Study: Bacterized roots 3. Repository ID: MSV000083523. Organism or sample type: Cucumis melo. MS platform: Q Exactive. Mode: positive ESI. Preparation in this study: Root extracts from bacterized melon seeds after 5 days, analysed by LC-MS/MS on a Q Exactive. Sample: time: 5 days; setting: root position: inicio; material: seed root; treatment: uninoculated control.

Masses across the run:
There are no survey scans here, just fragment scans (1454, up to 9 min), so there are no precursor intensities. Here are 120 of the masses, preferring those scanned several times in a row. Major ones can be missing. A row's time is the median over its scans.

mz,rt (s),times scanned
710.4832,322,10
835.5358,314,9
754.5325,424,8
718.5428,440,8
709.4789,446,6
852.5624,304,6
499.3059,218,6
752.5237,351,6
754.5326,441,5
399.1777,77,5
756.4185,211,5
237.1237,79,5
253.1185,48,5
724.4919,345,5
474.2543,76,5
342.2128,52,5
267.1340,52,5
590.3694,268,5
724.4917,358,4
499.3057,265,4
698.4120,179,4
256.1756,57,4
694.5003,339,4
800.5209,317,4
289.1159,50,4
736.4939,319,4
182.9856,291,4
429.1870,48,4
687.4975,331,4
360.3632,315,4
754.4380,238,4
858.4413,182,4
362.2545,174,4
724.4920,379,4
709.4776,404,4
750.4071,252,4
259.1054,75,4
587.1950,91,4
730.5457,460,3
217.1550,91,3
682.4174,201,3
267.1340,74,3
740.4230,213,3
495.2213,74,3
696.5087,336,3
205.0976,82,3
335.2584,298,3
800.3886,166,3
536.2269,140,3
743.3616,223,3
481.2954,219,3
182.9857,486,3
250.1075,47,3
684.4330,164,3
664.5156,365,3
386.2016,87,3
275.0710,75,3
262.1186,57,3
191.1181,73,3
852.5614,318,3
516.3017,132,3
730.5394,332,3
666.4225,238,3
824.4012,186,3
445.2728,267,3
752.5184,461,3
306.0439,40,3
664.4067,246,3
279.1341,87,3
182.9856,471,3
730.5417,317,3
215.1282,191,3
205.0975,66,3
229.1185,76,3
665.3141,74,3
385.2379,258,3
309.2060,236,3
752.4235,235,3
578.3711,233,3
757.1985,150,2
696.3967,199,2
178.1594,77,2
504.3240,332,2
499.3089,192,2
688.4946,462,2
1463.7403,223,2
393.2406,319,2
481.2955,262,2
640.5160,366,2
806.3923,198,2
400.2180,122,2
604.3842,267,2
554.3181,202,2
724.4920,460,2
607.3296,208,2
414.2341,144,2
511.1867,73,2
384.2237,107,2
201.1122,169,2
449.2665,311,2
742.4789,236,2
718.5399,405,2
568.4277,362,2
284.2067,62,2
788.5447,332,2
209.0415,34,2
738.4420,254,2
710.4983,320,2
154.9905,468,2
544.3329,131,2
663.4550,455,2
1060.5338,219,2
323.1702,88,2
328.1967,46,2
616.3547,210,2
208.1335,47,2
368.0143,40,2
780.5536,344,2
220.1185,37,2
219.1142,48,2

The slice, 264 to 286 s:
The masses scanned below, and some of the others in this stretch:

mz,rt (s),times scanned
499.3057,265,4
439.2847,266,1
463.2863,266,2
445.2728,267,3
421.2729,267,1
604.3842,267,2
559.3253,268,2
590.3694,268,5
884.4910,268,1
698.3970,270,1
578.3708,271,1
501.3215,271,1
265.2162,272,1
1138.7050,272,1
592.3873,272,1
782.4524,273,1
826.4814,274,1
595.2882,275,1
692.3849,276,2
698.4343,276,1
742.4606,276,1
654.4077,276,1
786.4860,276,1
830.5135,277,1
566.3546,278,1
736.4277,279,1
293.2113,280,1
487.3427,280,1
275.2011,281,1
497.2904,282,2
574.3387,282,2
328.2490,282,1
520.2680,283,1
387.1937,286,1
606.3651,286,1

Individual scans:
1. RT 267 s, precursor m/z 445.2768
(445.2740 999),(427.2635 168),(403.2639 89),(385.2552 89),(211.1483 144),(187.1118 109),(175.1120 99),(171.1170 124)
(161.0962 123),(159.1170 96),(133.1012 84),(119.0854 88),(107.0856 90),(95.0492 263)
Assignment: Mass differences fit C2H4O2 to 385.2552. By mass alone: 171.1170 C13H15+, 159.1170 C12H15+, 133.1012 C10H13+, 119.0854 C9H11+, 107.0856 C8H11+, 95.0492 C6H7O+. No formula scored well. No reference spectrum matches.

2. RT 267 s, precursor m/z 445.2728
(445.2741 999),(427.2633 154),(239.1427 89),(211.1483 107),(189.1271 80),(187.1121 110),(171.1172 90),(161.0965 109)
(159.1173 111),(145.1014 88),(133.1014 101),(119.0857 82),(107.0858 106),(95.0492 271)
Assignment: Tentative composition C30H37O3+. Another ion of the same compound would help confirm this. Confidence 0.63.
Peak formulas, by exact mass:
- m/z 95.0492 C6H7O+
- m/z 107.0858 C8H11+
- m/z 119.0857 C9H11+
- m/z 133.1014 C10H13+
- m/z 145.1014 C11H13+
- m/z 159.1173 C12H15+
- m/z 161.0965 C11H13O+
- m/z 171.1172 C13H15+
- m/z 187.1121 C13H15O+
- m/z 189.1271 C13H17O+
- m/z 211.1483 C16H19+
- m/z 239.1427 C17H19O+
- m/z 427.2633 C30H35O2+ loss of H2O
- m/z 445.2741 C30H37O3+ precursor

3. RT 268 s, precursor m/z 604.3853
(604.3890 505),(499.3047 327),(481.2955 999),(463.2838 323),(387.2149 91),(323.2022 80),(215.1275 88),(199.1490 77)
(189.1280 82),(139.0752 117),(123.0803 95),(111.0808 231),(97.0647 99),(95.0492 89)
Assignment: By mass alone: 123.0803 C8H11O+, 111.0808 C7H11O+, 97.0647 C6H9O+, 95.0492 C6H7O+. No formula scored well. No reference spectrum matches.

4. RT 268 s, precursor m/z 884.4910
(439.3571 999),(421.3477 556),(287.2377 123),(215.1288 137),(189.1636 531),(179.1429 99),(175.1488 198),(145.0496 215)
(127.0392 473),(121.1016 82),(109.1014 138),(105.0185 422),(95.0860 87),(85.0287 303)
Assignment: By mass alone: 145.0496 C6H9O4+, 127.0392 C6H7O3+, 121.1016 C9H13+, 109.1014 C8H13+, 105.0185 C3H5O4+, 95.0860 C7H11+, 85.0287 C4H5O2+. No formula scored well. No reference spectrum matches.

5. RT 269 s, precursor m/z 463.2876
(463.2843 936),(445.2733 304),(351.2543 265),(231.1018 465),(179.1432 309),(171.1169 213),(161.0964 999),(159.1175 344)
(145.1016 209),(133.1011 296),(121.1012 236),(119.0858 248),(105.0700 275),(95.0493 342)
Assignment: Composition C30H39O4+; not identified further. Confidence 0.90.
Peak formulas, by exact mass:
- m/z 95.0493 C6H7O+
- m/z 105.0700 C8H9+
- m/z 119.0858 C9H11+
- m/z 121.1012 C9H13+
- m/z 133.1011 C10H13+
- m/z 145.1016 C11H13+
- m/z 159.1175 C12H15+
- m/z 161.0964 C11H13O+
- m/z 171.1169 C13H15+
- m/z 179.1432 C12H19O+
- m/z 231.1018 C14H15O3+
- m/z 445.2733 C30H37O3+ loss of H2O
- m/z 463.2843 C30H39O4+ precursor

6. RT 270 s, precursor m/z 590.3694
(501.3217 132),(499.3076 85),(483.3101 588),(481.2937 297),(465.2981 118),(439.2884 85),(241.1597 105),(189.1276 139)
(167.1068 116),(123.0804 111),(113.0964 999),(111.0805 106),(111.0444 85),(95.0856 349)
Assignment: Tentative composition C33H52NO8+. Confidence 0.79.
Peak formulas, by exact mass:
- m/z 95.0856 C7H11+
- m/z 111.0444 C6H7O2+
- m/z 111.0805 C7H11O+
- m/z 113.0964 C7H13O+
- m/z 123.0804 C8H11O+
- m/z 167.1068 C10H15O2+
- m/z 189.1276 C13H17O+
- m/z 241.1597 C17H21O+
- m/z 481.2937 C30H41O5+
- m/z 483.3101 C30H43O5+ loss of C3H9NO3
- m/z 499.3076 C30H43O6+ loss of C3H9NO2
- m/z 501.3217 C30H45O6+ loss of C3H7NO2

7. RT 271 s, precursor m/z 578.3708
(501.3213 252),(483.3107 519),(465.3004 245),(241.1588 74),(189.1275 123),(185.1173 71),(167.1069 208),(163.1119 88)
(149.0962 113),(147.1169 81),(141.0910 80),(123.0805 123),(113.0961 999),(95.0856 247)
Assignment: Putatively Dihydrocucurbitacin b (C32H48O8, [M+NH4]+): CC(=O)OC(C)(C)CCC(=O)C(C)(O)C1C(O)CC2(C)C3CC=C4C(CC(O)C(=O)C4(C)C)C3(C)C(=O)CC12C.
Peak formulas, by exact mass:
- m/z 95.0856 C7H11+
- m/z 113.0961 C7H13O+
- m/z 123.0805 C8H11O+
- m/z 141.0910 C8H13O2+
- m/z 147.1169 C11H15+
- m/z 149.0962 C10H13O+
- m/z 163.1119 C11H15O+
- m/z 167.1069 C10H15O2+
- m/z 185.1173 C10H17O3+
- m/z 189.1275 C13H17O+
- m/z 465.3004 C30H41O4+
- m/z 483.3107 C30H43O5+
- m/z 501.3213 C30H45O6+ loss of C2H7NO2

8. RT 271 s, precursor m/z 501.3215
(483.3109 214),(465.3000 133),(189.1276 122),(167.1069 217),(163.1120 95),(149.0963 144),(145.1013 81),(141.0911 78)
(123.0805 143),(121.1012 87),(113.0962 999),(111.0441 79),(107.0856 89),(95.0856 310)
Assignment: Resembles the [M+H-H2O]+ spectrum of Cucurbitacin IIb (CC(C)(O)CCC(=O)C(C)(O)C1C(O)CC2(C)C3CC=C4C(CC(O)C(O)C4(C)C)C3(C)C(=O)CC12C, m/z 503.3367); the precursor differs by -H2. Ion formula C30H45O6+. The link is tentative.
Peak formulas, by exact mass:
- m/z 95.0856 C7H11+
- m/z 107.0856 C8H11+
- m/z 111.0441 C6H7O2+
- m/z 113.0962 C7H13O+
- m/z 121.1012 C9H13+
- m/z 123.0805 C8H11O+
- m/z 141.0911 C8H13O2+
- m/z 145.1013 C11H13+
- m/z 149.0963 C10H13O+
- m/z 163.1120 C11H15O+
- m/z 167.1069 C10H15O2+
- m/z 465.3000 C30H41O4+ loss of 2 H2O
- m/z 483.3109 C30H43O5+ loss of H2O

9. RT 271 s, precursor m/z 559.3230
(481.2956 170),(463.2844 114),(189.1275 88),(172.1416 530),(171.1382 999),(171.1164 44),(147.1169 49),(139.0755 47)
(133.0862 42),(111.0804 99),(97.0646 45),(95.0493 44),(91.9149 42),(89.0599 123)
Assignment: By mass alone: 171.1382 C10H19O2+, 111.0804 C7H11O+, 89.0599 C4H9O2+. No formula scored well. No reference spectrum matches.

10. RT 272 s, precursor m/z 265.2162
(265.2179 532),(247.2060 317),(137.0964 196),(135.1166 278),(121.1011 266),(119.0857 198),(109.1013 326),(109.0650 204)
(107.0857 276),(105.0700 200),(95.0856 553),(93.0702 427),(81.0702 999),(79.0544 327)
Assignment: Composition C17H29O2+; not identified further. Confidence 1.00.
Peak formulas, by exact mass:
- m/z 79.0544 C6H7+ loss of C11H22O2
- m/z 81.0702 C6H9+ loss of C11H20O2
- m/z 93.0702 C7H9+ loss of C10H20O2
- m/z 95.0856 C7H11+ loss of C10H18O2
- m/z 105.0700 C8H9+ loss of C9H20O2
- m/z 107.0857 C8H11+ loss of C9H18O2
- m/z 109.0650 C7H9O+ loss of C10H20O
- m/z 109.1013 C8H13+ loss of C9H16O2
- m/z 119.0857 C9H11+ loss of C8H18O2
- m/z 121.1011 C9H13+ loss of C8H16O2
- m/z 135.1166 C10H15+ loss of C7H14O2
- m/z 137.0964 C9H13O+ loss of C8H16O
- m/z 247.2060 C17H27O+ loss of H2O
- m/z 265.2179 C17H29O2+ precursor

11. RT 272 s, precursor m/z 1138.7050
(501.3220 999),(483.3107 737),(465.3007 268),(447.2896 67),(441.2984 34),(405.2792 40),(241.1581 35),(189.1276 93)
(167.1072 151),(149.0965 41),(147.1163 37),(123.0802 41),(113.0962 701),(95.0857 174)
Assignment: Comes out with scan 7, and the two masses fit one molecule, C32H48O8, as [M+NH4]+ there and [2M+NH4]+ here. [2M+NH4]+ of C32H48O8, probably Dihydrocucurbitacin b, CC(=O)OC(C)(C)CCC(=O)C(C)(O)C1C(O)CC2(C)C3CC=C4C(CC(O)C(=O)C4(C)C)C3(C)C(=O)CC12C. Confidence 0.70. Likely class: Steroids and steroid derivatives. Another ion of the same compound would help confirm this.
Peak formulas, by exact mass:
- m/z 95.0857 C7H11+
- m/z 113.0962 C7H13O+
- m/z 123.0802 C8H11O+
- m/z 149.0965 C10H13O+
- m/z 167.1072 C10H15O2+
- m/z 189.1276 C13H17O+
- m/z 405.2792 C28H37O2+
- m/z 447.2896 C30H39O3+
- m/z 465.3007 C30H41O4+
- m/z 483.3107 C30H43O5+
- m/z 501.3220 C30H45O6+

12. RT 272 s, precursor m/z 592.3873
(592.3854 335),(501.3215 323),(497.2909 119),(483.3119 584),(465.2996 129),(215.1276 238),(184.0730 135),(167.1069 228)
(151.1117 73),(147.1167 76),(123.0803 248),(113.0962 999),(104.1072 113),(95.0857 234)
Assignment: [M+NH4]+ of C33H50O8; best candidate, uncertain: CCC(=O)OC(C)(C)CCC(=O)C(C)(O)C1C(O)CC2(C)C3CC=C4C(CC(O)C(=O)C4(C)C)C3(C)C(=O)CC12C. Confidence 0.63.
Chance of each structure for C33H50O8 [M+NH4]+:
- CCC(=O)OC(C)(C)CCC(=O)C(C)(O)C1C(O)CC2(C)C3CC=C4C(CC(O)C(=O)C4(C)C)C3(C)C(=O)CC12C 0.63
- something else 0.37
Peak formulas, by exact mass:
- m/z 95.0857 C7H11+
- m/z 113.0962 C7H13O+
- m/z 123.0803 C8H11O+
- m/z 147.1167 C11H15+
- m/z 151.1117 C10H15O+
- m/z 167.1069 C10H15O2+
- m/z 215.1276 C11H19O4+
- m/z 465.2996 C30H41O4+
- m/z 483.3119 C30H43O5+
- m/z 497.2909 C30H41O6+
- m/z 501.3215 C30H45O6+ loss of C3H9NO2
- m/z 592.3854 C33H54NO8+ precursor

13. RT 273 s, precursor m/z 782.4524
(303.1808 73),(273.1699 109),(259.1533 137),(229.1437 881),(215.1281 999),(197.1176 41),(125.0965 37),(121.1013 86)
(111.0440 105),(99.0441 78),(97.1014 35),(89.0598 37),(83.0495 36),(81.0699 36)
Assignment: By mass alone: 121.1013 C9H13+, 111.0440 C6H7O2+, 99.0441 C5H7O2+. No formula scored well. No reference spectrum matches.

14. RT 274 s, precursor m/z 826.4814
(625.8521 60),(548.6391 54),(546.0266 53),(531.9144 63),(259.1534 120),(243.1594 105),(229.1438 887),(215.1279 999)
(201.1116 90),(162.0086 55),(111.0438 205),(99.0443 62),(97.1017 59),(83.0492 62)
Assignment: By mass alone: 111.0438 C6H7O2+, 99.0443 C5H7O2+, 97.1017 C7H13+, 83.0492 C5H7O+. No formula scored well. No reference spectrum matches.

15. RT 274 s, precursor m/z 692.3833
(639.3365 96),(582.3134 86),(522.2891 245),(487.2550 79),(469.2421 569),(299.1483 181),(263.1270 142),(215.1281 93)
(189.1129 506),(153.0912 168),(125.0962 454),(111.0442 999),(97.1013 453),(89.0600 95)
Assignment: Tentative composition C33H58NO14+. Confidence 0.63.
Peak formulas, by exact mass:
- m/z 89.0600 C4H9O2+
- m/z 97.1013 C7H13+
- m/z 111.0442 C6H7O2+
- m/z 125.0962 C8H13O+
- m/z 153.0912 C9H13O2+
- m/z 189.1129 C9H17O4+
- m/z 215.1281 C11H19O4+
- m/z 263.1270 C15H19O4+
- m/z 299.1483 C15H23O6+
- m/z 469.2421 C24H37O9+
- m/z 487.2550 C24H39O10+
- m/z 522.2891 C24H44NO11+ loss of C9H14O3
- m/z 582.3134 C26H48NO13+ loss of C7H10O
- m/z 639.3365 C33H51O12+ loss of 2 H2O + NH3

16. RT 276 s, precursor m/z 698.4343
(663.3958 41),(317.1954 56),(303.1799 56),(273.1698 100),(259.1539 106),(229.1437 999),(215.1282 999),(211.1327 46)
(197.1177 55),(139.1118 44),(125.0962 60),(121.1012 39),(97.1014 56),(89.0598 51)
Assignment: C33H64NO14+; most likely C33H60O14 as [M+NH4]+. No structure assigned. Confidence 0.93.
Chance of each structure for C33H60O14 [M+NH4]+:
- O=C(O)CCCCCCCCC(=O)OCCOCCOCCOCCOCCOCCOCCOC(=O)CCCCCCCC(=O)O (in silico) 0.21
- something else 0.79
Peak formulas, by exact mass:
- m/z 89.0598 C4H9O2+
- m/z 97.1014 C7H13+
- m/z 125.0962 C8H13O+
- m/z 139.1118 C9H15O+
- m/z 197.1177 C11H17O3+
- m/z 211.1327 C12H19O3+
- m/z 215.1282 C11H19O4+
- m/z 229.1437 C12H21O4+
- m/z 259.1539 C13H23O5+
- m/z 273.1698 C14H25O5+
- m/z 303.1799 C15H27O6+
- m/z 317.1954 C16H29O6+
- m/z 663.3958 C33H59O13+ loss of H2O + NH3

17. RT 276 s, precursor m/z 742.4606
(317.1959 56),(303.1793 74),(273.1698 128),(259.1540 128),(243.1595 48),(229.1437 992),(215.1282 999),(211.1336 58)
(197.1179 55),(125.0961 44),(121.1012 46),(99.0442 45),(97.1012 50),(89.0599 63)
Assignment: C35H68NO15+; most likely C35H64O15 as [M+NH4]+. No structure assigned. Confidence 0.90.
Chance of each structure for C35H64O15 [M+NH4]+:
- O=C(O)CCCCCCCCC(=O)OCCOCCOCCOCCOCCOCCOCCOCCOC(=O)CCCCCCCC(=O)O (in silico) 0.13
- something else 0.87
Peak formulas, by exact mass:
- m/z 89.0599 C4H9O2+
- m/z 97.1012 C7H13+
- m/z 99.0442 C5H7O2+
- m/z 121.1012 C9H13+
- m/z 125.0961 C8H13O+
- m/z 197.1179 C11H17O3+
- m/z 211.1336 C12H19O3+
- m/z 215.1282 C11H19O4+
- m/z 229.1437 C12H21O4+
- m/z 243.1595 C13H23O4+
- m/z 259.1540 C13H23O5+
- m/z 273.1698 C14H25O5+
- m/z 303.1793 C15H27O6+
- m/z 317.1959 C16H29O6+

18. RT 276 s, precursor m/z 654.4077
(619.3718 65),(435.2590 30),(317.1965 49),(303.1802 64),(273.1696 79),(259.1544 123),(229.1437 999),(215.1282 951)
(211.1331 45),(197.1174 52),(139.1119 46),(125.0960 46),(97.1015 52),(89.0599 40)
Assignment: C31H60NO13+; most likely C31H56O13 as [M+NH4]+. No structure assigned. Confidence 0.94. Likely class: Carboxylic acids and derivatives.
Chance of each structure for C31H56O13 [M+NH4]+:
- O=C(O)CCCCCCCCC(=O)OCCOCCOCCOCCOCCOCCOC(=O)CCCCCCCC(=O)O (in silico) 0.22
- something else 0.78
Peak formulas, by exact mass:
- m/z 97.1015 C7H13+
- m/z 125.0960 C8H13O+
- m/z 139.1119 C9H15O+
- m/z 197.1174 C11H17O3+
- m/z 211.1331 C12H19O3+
- m/z 215.1282 C11H19O4+
- m/z 229.1437 C12H21O4+
- m/z 259.1544 C13H23O5+
- m/z 273.1696 C14H25O5+
- m/z 303.1802 C15H27O6+
- m/z 317.1965 C16H29O6+
- m/z 619.3718 C31H55O12+ loss of H2O + NH3

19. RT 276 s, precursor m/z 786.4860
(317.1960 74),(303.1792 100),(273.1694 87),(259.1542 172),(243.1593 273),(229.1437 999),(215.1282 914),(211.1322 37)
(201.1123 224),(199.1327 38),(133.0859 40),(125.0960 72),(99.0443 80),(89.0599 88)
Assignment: By mass alone: 125.0960 C8H13O+, 99.0443 C5H7O2+, 89.0599 C4H9O2+. No formula scored well. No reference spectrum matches.

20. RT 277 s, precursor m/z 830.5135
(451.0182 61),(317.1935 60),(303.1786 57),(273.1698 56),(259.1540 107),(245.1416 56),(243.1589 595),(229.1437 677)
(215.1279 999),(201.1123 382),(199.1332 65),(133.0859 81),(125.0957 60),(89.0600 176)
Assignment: By mass alone: 133.0859 C6H13O3+, 89.0600 C4H9O2+. Often a marker: 89.0600 (polyethylene glycol unit); isomers are possible. No formula scored well. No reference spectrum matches.

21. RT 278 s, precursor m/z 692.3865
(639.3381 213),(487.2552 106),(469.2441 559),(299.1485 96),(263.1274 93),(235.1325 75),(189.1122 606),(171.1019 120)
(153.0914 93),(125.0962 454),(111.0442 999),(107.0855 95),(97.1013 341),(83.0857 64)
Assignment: Tentative composition C33H58NO14+. Confidence 0.63.
Peak formulas, by exact mass:
- m/z 83.0857 C6H11+
- m/z 97.1013 C7H13+
- m/z 107.0855 C8H11+
- m/z 111.0442 C6H7O2+
- m/z 125.0962 C8H13O+
- m/z 153.0914 C9H13O2+
- m/z 171.1019 C9H15O3+
- m/z 189.1122 C9H17O4+
- m/z 235.1325 C14H19O3+
- m/z 263.1274 C15H19O4+
- m/z 299.1485 C15H23O6+
- m/z 469.2441 C24H37O9+
- m/z 487.2552 C24H39O10+
- m/z 639.3381 C33H51O12+ loss of 2 H2O + NH3

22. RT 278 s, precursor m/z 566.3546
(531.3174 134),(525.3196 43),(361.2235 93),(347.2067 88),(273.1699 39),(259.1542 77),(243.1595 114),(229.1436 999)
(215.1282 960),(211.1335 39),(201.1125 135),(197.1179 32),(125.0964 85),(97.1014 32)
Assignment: C27H52NO11+; most likely C27H48O11 as [M+NH4]+. No structure assigned. Confidence 0.96. Likely class: Carboxylic acids and derivatives.
Peak formulas, by exact mass:
- m/z 125.0964 C8H13O+
- m/z 201.1125 C10H17O4+
- m/z 215.1282 C11H19O4+
- m/z 229.1436 C12H21O4+
- m/z 243.1595 C13H23O4+
- m/z 259.1542 C13H23O5+
- m/z 347.2067 C17H31O7+
- m/z 361.2235 C18H33O7+
- m/z 531.3174 C27H47O10+ loss of H2O + NH3

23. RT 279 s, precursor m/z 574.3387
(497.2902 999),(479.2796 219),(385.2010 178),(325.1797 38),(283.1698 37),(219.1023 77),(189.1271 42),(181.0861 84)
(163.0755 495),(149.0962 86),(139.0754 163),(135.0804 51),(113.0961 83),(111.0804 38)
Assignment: [M+NH4]+ of C32H44O8, probably Cucurbitacin E, CC(=O)OC(C)(C)C=CC(=O)C(C)(O)C1C(O)CC2(C)C3CC=C4C(C=C(O)C(=O)C4(C)C)C3(C)C(=O)CC12C. Confidence 0.74. Likely class: Steroids and steroid derivatives.
Chance of each structure for C32H44O8 [M+NH4]+:
- Cucurbitacin E, CC(=O)OC(C)(C)C=CC(=O)C(C)(O)C1C(O)CC2(C)C3CC=C4C(C=C(O)C(=O)C4(C)C)C3(C)C(=O)CC12C 0.74
- something else 0.26
Peak formulas, by exact mass:
- m/z 113.0961 C7H13O+
- m/z 135.0804 C9H11O+
- m/z 139.0754 C8H11O2+
- m/z 149.0962 C10H13O+
- m/z 163.0755 C10H11O2+
- m/z 181.0861 C10H13O3+
- m/z 189.1271 C13H17O+
- m/z 219.1023 C13H15O3+
- m/z 385.2010 C23H29O5+ loss of C9H19NO3
- m/z 479.2796 C30H39O5+
- m/z 497.2902 C30H41O6+ loss of C2H7NO2

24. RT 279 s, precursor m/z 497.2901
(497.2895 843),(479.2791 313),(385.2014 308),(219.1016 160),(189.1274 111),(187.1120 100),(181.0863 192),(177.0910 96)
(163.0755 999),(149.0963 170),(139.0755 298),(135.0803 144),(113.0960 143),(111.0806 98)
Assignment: Composition C30H41O6+; not identified further. Confidence 1.00. Likely class: Steroids and steroid derivatives. Possibly formed in the source.
Peak formulas, by exact mass:
- m/z 111.0806 C7H11O+
- m/z 113.0960 C7H13O+
- m/z 135.0803 C9H11O+
- m/z 139.0755 C8H11O2+
- m/z 149.0963 C10H13O+
- m/z 163.0755 C10H11O2+
- m/z 177.0910 C11H13O2+
- m/z 181.0863 C10H13O3+
- m/z 187.1120 C13H15O+
- m/z 189.1274 C13H17O+
- m/z 219.1016 C13H15O3+
- m/z 385.2014 C23H29O5+ loss of C7H12O
- m/z 479.2791 C30H39O5+ loss of H2O
- m/z 497.2895 C30H41O6+ precursor

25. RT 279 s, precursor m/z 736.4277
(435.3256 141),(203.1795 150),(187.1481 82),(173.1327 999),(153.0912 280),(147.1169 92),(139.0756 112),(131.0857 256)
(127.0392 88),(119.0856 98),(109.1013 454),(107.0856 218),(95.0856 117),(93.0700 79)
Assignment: Formula candidates: C39H62NO12+ 0.61. Under C39H62NO12+: peaks explained: 435.3256 C30H43O2+, 203.1795 C15H23+, 187.1481 C14H19+, 173.1327 C13H17+, 153.0912 C9H13O2+, 147.1169 C11H15+, 139.0756 C8H11O2+, 131.0857 C10H11+, 127.0392 C6H7O3+, 119.0856 C9H11+, 109.1013 C8H13+, 107.0856 C8H11+, 95.0856 C7H11+, 93.0700 C7H9+. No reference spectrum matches.

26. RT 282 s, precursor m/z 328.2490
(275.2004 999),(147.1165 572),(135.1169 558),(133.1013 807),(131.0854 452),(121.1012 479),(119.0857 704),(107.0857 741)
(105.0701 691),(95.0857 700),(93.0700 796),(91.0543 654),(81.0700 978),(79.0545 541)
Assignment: Composition C18H34NO4+; not identified further. Confidence 1.00.
Peak formulas, by exact mass:
- m/z 79.0545 C6H7+
- m/z 81.0700 C6H9+
- m/z 91.0543 C7H7+
- m/z 93.0700 C7H9+
- m/z 95.0857 C7H11+
- m/z 105.0701 C8H9+
- m/z 107.0857 C8H11+
- m/z 119.0857 C9H11+
- m/z 121.1012 C9H13+
- m/z 131.0854 C10H11+
- m/z 133.1013 C10H13+
- m/z 135.1169 C10H15+ loss of C8H19NO4
- m/z 147.1165 C11H15+
- m/z 275.2004 C18H27O2+ loss of 2 H2O + NH3

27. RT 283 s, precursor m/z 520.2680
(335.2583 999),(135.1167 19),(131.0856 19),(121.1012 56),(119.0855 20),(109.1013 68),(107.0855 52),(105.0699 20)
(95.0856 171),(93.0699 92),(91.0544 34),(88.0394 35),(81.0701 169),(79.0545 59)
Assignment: Composition C24H43NO9P+; not identified further. Confidence 0.99.
Peak formulas, by exact mass:
- m/z 79.0545 C6H7+
- m/z 81.0701 C6H9+
- m/z 93.0699 C7H9+
- m/z 95.0856 C7H11+
- m/z 107.0855 C8H11+
- m/z 109.1013 C8H13+
- m/z 121.1012 C9H13+
- m/z 335.2583 C21H35O3+ loss of C3H8NO6P

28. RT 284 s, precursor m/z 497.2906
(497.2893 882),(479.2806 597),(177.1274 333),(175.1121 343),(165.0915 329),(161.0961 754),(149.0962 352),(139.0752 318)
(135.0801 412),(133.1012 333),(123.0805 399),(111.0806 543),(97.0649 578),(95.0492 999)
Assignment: Composition C30H41O6+; not identified further. Confidence 1.00.
Peak formulas, by exact mass:
- m/z 95.0492 C6H7O+
- m/z 97.0649 C6H9O+
- m/z 111.0806 C7H11O+
- m/z 123.0805 C8H11O+
- m/z 133.1012 C10H13+
- m/z 135.0801 C9H11O+
- m/z 139.0752 C8H11O2+
- m/z 149.0962 C10H13O+
- m/z 161.0961 C11H13O+
- m/z 165.0915 C10H13O2+
- m/z 175.1121 C12H15O+
- m/z 177.1274 C12H17O+
- m/z 479.2806 C30H39O5+ loss of H2O
- m/z 497.2893 C30H41O6+ precursor

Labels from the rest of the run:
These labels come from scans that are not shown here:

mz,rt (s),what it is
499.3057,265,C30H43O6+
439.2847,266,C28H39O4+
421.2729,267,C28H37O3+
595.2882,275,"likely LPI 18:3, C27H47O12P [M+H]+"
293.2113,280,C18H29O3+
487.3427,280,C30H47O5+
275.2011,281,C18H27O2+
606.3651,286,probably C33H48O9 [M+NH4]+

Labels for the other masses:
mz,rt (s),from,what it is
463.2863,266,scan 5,C30H39O4+
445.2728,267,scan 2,tentatively C30H37O3+
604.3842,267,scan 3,not assigned
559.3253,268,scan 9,not assigned
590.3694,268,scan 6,tentatively C33H52NO8+
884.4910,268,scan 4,not assigned
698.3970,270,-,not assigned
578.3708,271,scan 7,"putatively Dihydrocucurbitacin b, C32H48O8 [M+NH4]+"
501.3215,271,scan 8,C30H45O6+
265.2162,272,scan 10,C17H29O2+
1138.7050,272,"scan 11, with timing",probably [2M+NH4]+ of the molecule that gives 578.3708 (putatively Dihydrocucurbitacin b)
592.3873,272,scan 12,"tentatively CCC(=O)OC(C)(C)CCC(=O)C(C)(O)C1C(O)CC2(C)C3CC=C4C(CC(O)C(=O)C4(C)C)C3(C)C(=O)CC12C, C33H50O8 [M+NH4]+"
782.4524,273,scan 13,not assigned
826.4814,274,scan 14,not assigned
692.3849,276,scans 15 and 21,tentatively C33H58NO14+
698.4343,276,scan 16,"probably C33H60O14 [M+NH4]+, in a PEG-type series, so probably a contaminant"
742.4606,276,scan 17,"probably C35H64O15 [M+NH4]+, in a PEG-type series, so probably a contaminant"
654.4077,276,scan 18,"probably C31H56O13 [M+NH4]+, in a PEG-type series, so probably a contaminant"
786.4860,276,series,"probably an ethoxylated polymer, in a series with steps of C2H4O"
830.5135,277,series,"probably an ethoxylated polymer, in a series with steps of C2H4O"
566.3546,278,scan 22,probably C27H48O11 [M+NH4]+
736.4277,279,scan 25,not assigned
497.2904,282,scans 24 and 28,C30H41O6+
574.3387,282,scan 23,"likely Cucurbitacin E, C32H44O8 [M+NH4]+"
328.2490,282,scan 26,C18H34NO4+
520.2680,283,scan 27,C24H43NO9P+
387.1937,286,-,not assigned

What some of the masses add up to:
- At 271 s, 2 masses probably come from one molecule, putatively Dihydrocucurbitacin b (C32H48O8): 578.3708 [M+NH4]+ and 1138.7050 [2M+NH4]+.